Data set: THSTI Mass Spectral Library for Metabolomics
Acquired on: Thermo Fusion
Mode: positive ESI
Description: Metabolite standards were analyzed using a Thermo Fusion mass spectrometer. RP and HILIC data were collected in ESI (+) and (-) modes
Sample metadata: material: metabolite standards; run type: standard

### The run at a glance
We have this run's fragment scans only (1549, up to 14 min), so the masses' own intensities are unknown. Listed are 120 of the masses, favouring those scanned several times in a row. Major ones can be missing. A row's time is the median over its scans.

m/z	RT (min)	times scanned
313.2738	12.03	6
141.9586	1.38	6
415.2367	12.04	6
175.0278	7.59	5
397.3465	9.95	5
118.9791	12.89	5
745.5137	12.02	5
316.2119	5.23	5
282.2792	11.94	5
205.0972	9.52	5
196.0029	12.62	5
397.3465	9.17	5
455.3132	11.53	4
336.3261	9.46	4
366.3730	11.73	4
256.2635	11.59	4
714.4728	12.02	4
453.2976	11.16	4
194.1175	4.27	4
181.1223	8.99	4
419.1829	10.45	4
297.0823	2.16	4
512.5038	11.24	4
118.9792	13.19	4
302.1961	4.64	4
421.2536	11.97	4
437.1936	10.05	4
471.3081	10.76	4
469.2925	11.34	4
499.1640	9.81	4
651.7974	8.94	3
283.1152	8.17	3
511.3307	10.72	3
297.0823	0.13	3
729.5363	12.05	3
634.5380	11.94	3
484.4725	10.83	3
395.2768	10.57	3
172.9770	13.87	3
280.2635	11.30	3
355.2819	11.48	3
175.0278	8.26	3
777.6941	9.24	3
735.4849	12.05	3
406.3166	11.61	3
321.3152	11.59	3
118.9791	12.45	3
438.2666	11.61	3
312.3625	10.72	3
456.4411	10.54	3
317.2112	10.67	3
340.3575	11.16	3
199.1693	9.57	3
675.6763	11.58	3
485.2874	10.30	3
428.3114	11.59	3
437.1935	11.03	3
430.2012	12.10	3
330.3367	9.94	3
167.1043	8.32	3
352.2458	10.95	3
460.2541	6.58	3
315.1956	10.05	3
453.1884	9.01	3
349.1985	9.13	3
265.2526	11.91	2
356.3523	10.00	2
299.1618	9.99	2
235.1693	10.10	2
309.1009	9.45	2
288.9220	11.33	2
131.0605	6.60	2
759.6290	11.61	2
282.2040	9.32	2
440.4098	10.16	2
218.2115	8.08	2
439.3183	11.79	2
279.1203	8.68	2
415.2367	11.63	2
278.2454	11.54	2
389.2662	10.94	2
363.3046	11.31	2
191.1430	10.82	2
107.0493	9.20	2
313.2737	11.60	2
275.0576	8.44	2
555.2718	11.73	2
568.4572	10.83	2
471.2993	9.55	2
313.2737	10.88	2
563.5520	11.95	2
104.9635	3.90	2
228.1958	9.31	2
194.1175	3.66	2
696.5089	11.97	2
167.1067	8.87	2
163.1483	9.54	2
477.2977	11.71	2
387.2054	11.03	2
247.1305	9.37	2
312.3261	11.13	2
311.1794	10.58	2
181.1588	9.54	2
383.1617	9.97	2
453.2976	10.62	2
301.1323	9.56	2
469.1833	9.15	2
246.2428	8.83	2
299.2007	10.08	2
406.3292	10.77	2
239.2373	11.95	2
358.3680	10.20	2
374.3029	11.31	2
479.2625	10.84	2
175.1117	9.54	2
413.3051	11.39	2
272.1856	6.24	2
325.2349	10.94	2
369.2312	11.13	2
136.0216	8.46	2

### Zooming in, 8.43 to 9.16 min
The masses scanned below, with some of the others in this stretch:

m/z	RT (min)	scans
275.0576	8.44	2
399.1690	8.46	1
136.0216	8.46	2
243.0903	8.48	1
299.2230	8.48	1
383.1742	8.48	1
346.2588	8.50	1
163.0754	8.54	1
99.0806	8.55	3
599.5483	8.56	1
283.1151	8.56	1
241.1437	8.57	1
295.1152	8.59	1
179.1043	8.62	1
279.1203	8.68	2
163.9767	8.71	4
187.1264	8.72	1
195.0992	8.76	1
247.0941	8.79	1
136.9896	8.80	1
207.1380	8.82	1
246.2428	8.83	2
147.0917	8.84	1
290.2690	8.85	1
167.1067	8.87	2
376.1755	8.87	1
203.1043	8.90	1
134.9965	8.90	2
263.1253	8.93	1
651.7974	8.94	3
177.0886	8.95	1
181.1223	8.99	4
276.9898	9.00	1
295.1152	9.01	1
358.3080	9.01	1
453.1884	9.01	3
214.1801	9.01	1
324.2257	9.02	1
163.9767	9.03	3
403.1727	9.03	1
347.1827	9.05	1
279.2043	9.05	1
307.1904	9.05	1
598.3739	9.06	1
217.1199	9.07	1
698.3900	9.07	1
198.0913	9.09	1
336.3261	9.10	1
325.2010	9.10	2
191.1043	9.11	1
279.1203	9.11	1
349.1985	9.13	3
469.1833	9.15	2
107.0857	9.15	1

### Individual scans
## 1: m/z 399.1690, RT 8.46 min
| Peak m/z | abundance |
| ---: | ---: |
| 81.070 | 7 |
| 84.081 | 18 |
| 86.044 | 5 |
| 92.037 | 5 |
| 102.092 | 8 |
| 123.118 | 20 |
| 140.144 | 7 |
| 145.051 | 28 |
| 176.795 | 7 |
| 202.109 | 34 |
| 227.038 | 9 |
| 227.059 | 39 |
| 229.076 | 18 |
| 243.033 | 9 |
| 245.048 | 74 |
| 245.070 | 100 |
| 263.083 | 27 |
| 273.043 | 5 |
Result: By mass alone: 84.081 C5H10N+, 81.070 C6H9+. No confident formula. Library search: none.

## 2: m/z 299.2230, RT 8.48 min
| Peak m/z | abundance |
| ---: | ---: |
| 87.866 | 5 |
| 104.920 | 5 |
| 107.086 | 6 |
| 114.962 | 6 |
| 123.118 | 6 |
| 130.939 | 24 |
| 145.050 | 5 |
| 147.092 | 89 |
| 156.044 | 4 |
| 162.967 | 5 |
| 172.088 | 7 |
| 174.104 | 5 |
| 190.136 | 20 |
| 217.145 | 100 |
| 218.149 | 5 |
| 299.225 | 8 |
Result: By mass alone: 172.088 C10H10N3+, 147.092 C9H11N2+. Formula candidates: C18H27N4+, score 0.29. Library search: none.

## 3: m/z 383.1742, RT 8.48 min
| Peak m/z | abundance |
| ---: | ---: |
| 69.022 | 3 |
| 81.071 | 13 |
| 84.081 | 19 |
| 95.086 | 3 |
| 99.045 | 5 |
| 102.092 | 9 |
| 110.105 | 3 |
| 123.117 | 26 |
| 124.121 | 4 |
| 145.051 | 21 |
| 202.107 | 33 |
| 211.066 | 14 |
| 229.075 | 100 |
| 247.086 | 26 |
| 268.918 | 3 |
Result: By mass alone: 145.051 C7H5N4+, 123.117 C9H15+, 102.092 C5H12NO+, 81.071 C6H9+. No confident formula. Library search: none.

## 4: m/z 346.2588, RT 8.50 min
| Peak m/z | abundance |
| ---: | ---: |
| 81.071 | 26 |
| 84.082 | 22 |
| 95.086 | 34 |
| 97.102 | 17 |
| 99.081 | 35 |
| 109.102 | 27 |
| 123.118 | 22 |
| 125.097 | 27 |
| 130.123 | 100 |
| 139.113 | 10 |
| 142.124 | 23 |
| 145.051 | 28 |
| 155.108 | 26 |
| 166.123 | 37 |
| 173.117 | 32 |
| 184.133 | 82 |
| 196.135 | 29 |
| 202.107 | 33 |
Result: Best ion formula, uncertain: C18H36NO5+.
Peaks: 202.107 = C9H16NO4+; 184.133 = C10H18NO2+; 173.117 = C9H17O3+; 166.123 = C10H16NO+; 155.108 = C9H15O2+; 142.124 = C8H16NO+; 139.113 = C9H15O+; 130.123 = C7H16NO+; 125.097 = C8H13O+; 123.118 = C9H15+; 109.102 = C8H13+; 99.081 = C6H11O+; 97.102 = C7H13+; 95.086 = C7H11+; 84.082 = C5H10N+; 81.071 = C6H9+

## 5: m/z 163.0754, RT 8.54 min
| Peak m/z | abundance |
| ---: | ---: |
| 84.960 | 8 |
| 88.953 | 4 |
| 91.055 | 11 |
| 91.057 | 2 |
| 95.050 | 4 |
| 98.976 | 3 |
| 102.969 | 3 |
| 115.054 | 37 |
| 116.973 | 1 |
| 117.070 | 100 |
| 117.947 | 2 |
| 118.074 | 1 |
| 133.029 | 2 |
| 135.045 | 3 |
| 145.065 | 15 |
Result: Ion C10H11O2+, likely [M+H]+ of C10H10O2; structure open.
Peaks: 145.065 = C10H9O+ (H2O lost); 117.070 = C9H9+ (CH2O2 lost); 115.054 = C9H7+ (CH4O2 lost); 95.050 = C6H7O+ (C4H4O lost); 91.055 = C7H7+ (C3H4O2 lost)

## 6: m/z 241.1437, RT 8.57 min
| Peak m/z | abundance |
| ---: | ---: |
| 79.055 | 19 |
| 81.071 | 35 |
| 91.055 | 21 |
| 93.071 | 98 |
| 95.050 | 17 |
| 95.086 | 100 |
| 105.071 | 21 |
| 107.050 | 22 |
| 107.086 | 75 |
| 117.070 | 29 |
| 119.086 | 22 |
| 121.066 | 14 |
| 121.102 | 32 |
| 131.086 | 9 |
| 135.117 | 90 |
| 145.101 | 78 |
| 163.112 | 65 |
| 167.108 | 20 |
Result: Ion C13H21O4+, likely [M+H]+ of C13H20O4; structure open.
Peaks: 167.108 = C10H15O2+ (C3H6O2 lost); 163.112 = C11H15O+ (C2H6O3 lost); 145.101 = C11H13+; 135.117 = C10H15+; 131.086 = C10H11+; 121.102 = C9H13+; 121.066 = C8H9O+; 119.086 = C9H11+; 117.070 = C9H9+; 107.086 = C8H11+; 107.050 = C7H7O+; 105.071 = C8H9+; 95.086 = C7H11+; 95.050 = C6H7O+; 93.071 = C7H9+; 91.055 = C7H7+; 81.071 = C6H9+; 79.055 = C6H7+

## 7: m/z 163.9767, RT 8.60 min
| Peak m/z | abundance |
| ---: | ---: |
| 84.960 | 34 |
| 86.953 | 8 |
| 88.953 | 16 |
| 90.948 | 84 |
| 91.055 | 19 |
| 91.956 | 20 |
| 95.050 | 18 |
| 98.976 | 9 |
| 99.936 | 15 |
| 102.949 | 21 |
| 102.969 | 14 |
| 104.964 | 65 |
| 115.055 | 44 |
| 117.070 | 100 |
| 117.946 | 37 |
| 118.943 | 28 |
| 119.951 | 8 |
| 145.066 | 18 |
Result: Likely inorganic or metal-containing ion.

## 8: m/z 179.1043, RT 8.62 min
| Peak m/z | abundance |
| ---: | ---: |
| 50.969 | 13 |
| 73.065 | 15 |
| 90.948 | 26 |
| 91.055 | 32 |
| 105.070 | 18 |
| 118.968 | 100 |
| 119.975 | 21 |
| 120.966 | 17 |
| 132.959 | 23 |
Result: By mass alone: 105.070 C8H9+, 73.065 C4H9O+. No confident formula. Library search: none.

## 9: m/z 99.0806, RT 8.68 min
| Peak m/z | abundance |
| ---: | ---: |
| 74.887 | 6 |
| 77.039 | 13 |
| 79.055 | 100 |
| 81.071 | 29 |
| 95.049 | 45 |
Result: Ion C6H11O+, likely [M+H]+ of C6H10O; structure open.

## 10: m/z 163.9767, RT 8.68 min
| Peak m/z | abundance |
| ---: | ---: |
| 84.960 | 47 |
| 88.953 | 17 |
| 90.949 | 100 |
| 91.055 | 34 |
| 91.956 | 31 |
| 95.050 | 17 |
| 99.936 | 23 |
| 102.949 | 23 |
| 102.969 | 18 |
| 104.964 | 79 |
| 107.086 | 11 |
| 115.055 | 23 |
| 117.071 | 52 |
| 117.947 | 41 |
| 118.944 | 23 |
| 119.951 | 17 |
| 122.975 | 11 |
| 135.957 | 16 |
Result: Likely inorganic or metal-containing ion.

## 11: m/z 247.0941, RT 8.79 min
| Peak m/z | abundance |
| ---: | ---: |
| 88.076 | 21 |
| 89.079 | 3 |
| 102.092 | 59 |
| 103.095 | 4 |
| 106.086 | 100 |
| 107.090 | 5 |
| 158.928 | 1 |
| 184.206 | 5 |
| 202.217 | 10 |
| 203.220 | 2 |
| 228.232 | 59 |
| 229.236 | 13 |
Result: Best ion formula, uncertain: C12H16NaO4+. Another ion of the same compound would help confirm this.

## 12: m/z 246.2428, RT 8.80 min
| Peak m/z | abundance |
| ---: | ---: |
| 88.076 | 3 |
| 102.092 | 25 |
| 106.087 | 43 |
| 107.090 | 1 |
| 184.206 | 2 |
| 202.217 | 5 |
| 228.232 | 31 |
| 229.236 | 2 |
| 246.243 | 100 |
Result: The ion is C14H32NO2+.
Peaks: 246.243 = C14H32NO2+ (precursor); 228.232 = C14H30NO+ (H2O lost); 202.217 = C12H28NO+ (C2H4O lost); 184.206 = C12H26N+ (C2H6O2 lost)

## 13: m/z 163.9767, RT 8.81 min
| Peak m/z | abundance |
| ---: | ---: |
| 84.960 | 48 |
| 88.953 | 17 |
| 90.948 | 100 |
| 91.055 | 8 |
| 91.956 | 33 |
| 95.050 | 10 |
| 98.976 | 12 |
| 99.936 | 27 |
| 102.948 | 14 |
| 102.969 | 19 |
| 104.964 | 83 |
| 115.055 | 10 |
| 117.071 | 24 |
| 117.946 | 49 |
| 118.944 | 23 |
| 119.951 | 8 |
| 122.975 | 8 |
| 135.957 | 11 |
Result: Likely inorganic or metal-containing ion.

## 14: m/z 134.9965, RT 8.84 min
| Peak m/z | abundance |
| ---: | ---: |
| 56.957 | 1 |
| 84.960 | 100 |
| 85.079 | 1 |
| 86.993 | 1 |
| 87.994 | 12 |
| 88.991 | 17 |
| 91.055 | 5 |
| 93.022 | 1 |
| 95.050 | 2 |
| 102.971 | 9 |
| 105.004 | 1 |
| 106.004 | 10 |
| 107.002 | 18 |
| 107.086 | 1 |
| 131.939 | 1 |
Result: Reads as calcium adduct ion (CaC2H7O4+).

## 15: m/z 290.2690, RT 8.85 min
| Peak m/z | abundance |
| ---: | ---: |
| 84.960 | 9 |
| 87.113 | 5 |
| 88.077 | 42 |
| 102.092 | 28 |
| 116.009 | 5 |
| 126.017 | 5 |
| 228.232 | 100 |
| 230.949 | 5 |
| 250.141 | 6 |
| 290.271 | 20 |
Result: [M+H]+ of C16H35NO3; a weak lead is 2-[decyl-[2-(2-hydroxyethoxy)ethyl]amino]ethanol, CCCCCCCCCCN(CCO)CCOCCO or something close to it.
Peaks: 290.271 = C16H36NO3+ (precursor); 228.232 = C14H30NO+ (C2H6O2 lost); 102.092 = C5H12NO+; 88.077 = C4H10NO+

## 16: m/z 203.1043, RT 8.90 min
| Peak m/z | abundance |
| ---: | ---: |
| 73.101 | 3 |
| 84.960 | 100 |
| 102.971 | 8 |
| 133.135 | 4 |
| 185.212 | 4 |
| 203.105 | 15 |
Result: The ion is C11H16NaO2+. Another ion of the same compound would help confirm this. Much of the strong signal is not assigned to this ion.

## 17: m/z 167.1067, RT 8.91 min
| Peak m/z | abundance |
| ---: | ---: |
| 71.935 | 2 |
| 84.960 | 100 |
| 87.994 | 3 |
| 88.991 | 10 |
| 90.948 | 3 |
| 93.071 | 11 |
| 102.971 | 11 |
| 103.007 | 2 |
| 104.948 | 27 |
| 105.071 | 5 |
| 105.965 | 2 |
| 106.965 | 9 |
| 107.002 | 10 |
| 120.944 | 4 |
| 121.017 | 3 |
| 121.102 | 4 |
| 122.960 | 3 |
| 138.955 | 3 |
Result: Best ion formula, uncertain: C10H15O2+. Much of the strong signal is not assigned to this ion.

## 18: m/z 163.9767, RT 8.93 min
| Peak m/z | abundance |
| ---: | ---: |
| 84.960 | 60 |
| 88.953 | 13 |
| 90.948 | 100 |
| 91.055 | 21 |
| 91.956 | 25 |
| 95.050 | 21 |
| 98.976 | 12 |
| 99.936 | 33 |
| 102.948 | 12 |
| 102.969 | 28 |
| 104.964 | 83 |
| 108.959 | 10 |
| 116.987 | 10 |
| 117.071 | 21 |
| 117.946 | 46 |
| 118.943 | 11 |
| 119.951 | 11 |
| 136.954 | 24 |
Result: Likely inorganic or metal-containing ion.

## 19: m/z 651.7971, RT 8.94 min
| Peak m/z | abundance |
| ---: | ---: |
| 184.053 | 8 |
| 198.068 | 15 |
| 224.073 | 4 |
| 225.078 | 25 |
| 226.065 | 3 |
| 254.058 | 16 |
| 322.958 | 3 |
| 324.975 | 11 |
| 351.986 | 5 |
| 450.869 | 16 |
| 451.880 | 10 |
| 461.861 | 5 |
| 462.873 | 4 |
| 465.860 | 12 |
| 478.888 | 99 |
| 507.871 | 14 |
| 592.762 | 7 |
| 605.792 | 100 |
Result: The ion is C24H14Br3ClNO2S+.

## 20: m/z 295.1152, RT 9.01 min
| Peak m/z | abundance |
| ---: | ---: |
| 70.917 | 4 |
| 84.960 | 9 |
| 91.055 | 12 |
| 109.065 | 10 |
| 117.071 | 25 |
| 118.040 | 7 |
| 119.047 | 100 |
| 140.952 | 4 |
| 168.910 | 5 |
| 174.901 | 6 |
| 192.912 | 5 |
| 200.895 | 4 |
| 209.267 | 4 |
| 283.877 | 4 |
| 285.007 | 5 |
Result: By mass alone: 118.040 C6H4N3+, 109.065 C7H9O+, 91.055 C7H7+. No confident formula. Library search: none.

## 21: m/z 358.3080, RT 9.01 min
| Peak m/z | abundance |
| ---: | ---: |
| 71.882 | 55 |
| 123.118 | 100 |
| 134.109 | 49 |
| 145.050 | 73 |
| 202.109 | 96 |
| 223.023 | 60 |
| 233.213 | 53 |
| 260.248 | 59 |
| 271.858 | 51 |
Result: Best ion formula, uncertain: C22H41NNaO+. Another ion of the same compound would help confirm this.

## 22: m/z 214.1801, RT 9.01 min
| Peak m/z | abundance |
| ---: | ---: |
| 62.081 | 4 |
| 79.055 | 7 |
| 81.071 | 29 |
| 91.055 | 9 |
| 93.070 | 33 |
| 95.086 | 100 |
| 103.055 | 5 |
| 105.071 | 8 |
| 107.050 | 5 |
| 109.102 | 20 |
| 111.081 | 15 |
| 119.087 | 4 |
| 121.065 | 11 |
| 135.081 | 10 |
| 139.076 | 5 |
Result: Ion C12H24NO2+, likely [M+NH4]+ of C12H20O2; structure open.
Peaks: 119.087 = C9H11+; 111.081 = C7H11O+; 109.102 = C8H13+; 107.050 = C7H7O+; 105.071 = C8H9+; 103.055 = C8H7+; 95.086 = C7H11+; 93.070 = C7H9+; 91.055 = C7H7+; 81.071 = C6H9+; 79.055 = C6H7+
Possible structures for C12H20O2 [M+NH4]+ (probability): Isobornyl acetate, CC(=O)OC1CC2CCC1(C)C2(C)C (30%); not listed (70%)

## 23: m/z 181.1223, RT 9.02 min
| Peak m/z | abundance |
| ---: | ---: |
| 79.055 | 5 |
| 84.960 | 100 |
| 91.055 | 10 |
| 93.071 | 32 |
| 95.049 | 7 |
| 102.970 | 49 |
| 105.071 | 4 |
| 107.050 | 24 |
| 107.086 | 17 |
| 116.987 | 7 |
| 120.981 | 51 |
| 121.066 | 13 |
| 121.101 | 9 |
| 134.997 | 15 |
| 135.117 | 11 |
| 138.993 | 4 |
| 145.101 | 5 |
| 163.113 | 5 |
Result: Tentatively Dihydroactinidiolide, CC1(C)CCCC2(C)OC(=O)C=C12 (C11H16O2, [M+H]+). Much of the strong signal is not assigned to this ion.

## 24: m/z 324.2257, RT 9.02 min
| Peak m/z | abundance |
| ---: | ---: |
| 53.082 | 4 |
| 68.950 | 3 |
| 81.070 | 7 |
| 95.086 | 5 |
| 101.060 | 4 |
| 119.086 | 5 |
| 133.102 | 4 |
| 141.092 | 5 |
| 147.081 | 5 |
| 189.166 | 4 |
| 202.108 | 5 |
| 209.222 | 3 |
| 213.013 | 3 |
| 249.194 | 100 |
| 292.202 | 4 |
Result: Precursor loses C2H5NO2 to 249.194. By mass alone: 81.070 C6H9+. No confident formula. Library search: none.

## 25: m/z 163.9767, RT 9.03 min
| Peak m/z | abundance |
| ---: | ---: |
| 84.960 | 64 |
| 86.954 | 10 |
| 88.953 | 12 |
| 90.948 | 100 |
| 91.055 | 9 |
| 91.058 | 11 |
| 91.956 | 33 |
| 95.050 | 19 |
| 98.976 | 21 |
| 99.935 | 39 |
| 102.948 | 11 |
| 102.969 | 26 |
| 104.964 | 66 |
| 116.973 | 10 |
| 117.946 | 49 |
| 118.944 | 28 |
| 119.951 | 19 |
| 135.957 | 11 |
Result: Likely inorganic or metal-containing ion.

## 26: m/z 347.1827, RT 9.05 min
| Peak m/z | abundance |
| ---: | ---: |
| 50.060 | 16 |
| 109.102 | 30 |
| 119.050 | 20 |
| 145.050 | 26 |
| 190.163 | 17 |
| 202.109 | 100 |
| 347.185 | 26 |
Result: By mass alone: 145.050 C6H9O4+, 109.102 C8H13+. No confident formula. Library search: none.

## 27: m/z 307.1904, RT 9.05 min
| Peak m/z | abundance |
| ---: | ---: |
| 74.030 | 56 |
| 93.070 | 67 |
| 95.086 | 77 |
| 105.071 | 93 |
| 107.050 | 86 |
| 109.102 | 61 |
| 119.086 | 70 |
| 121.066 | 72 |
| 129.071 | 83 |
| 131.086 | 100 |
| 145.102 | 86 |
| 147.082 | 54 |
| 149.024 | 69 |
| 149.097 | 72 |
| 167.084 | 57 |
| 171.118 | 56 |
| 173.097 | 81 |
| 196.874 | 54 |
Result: Ion C18H27O4+, likely [M+H]+ of C18H26O4; structure open.
Peaks: 173.097 = C12H13O+; 171.118 = C13H15+; 149.097 = C10H13O+; 149.024 = C8H5O3+; 145.102 = C11H13+; 131.086 = C10H11+; 129.071 = C10H9+; 121.066 = C8H9O+; 119.086 = C9H11+; 109.102 = C8H13+; 107.050 = C7H7O+; 105.071 = C8H9+; 95.086 = C7H11+; 93.070 = C7H9+

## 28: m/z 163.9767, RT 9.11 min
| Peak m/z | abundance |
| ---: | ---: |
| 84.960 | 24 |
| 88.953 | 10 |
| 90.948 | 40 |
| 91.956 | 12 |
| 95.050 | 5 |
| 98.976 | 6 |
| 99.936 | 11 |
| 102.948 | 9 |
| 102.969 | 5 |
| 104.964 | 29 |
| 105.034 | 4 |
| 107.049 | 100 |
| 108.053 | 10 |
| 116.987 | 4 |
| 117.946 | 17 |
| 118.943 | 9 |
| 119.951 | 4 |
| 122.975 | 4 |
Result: Likely inorganic or metal-containing ion.

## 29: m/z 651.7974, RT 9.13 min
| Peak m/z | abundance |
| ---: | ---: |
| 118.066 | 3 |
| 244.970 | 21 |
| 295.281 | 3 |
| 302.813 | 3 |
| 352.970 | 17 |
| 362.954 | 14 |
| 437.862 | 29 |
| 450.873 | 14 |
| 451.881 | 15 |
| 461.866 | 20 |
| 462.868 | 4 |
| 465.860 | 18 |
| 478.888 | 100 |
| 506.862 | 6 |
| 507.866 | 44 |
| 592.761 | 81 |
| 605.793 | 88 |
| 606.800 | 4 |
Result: Likely inorganic or metal-containing ion.

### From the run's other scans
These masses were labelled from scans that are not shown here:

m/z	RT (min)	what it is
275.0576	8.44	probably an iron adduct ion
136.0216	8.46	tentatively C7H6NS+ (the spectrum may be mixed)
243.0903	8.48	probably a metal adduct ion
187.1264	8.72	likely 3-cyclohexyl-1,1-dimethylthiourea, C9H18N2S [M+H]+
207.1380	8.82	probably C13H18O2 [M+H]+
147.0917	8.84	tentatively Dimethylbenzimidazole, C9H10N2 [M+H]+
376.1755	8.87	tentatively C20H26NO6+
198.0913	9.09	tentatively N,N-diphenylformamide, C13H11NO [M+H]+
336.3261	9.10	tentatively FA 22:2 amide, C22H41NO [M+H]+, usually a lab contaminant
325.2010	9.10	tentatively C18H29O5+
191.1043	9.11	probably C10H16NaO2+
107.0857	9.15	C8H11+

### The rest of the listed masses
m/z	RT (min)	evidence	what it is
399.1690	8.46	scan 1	not assigned
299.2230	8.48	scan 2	not assigned
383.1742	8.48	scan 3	not assigned
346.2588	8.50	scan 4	tentatively C18H36NO5+
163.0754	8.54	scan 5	probably C10H10O2 [M+H]+
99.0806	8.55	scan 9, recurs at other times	probably C6H10O [M+H]+ (perhaps background, or a peak's tail)
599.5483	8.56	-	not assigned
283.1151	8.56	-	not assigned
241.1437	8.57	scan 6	probably C13H20O4 [M+H]+
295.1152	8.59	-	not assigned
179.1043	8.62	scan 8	not assigned
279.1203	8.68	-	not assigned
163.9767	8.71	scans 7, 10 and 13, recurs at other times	probably an inorganic or metal-containing ion (perhaps background, or a peak's tail)
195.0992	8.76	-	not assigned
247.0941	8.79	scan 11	tentatively C12H16NaO4+
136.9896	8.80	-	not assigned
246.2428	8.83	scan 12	C14H32NO2+
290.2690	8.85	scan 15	tentatively 2-[decyl-[2-(2-hydroxyethoxy)ethyl]amino]ethanol or an isomer, C16H35NO3 [M+H]+, usually a lab contaminant
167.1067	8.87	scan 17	tentatively C10H15O2+ (the spectrum may be mixed)
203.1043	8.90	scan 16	probably C11H16NaO2+ (the spectrum may be mixed)
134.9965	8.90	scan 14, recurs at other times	probably a calcium adduct ion (perhaps background, or a peak's tail)
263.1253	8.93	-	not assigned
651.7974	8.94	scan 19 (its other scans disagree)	probably C24H14Br3ClNO2S+
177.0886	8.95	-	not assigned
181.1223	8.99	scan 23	tentatively Dihydroactinidiolide, C11H16O2 [M+H]+ (the spectrum may be mixed)
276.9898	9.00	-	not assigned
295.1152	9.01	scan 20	not assigned
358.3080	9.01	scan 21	tentatively C22H41NNaO+
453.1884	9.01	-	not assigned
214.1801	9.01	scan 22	probably C12H20O2 [M+NH4]+
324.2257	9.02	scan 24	not assigned
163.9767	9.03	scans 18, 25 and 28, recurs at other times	probably an inorganic or metal-containing ion (perhaps background, or a peak's tail)
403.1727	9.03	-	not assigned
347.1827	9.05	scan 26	not assigned
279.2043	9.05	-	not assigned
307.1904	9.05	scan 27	probably C18H26O4 [M+H]+
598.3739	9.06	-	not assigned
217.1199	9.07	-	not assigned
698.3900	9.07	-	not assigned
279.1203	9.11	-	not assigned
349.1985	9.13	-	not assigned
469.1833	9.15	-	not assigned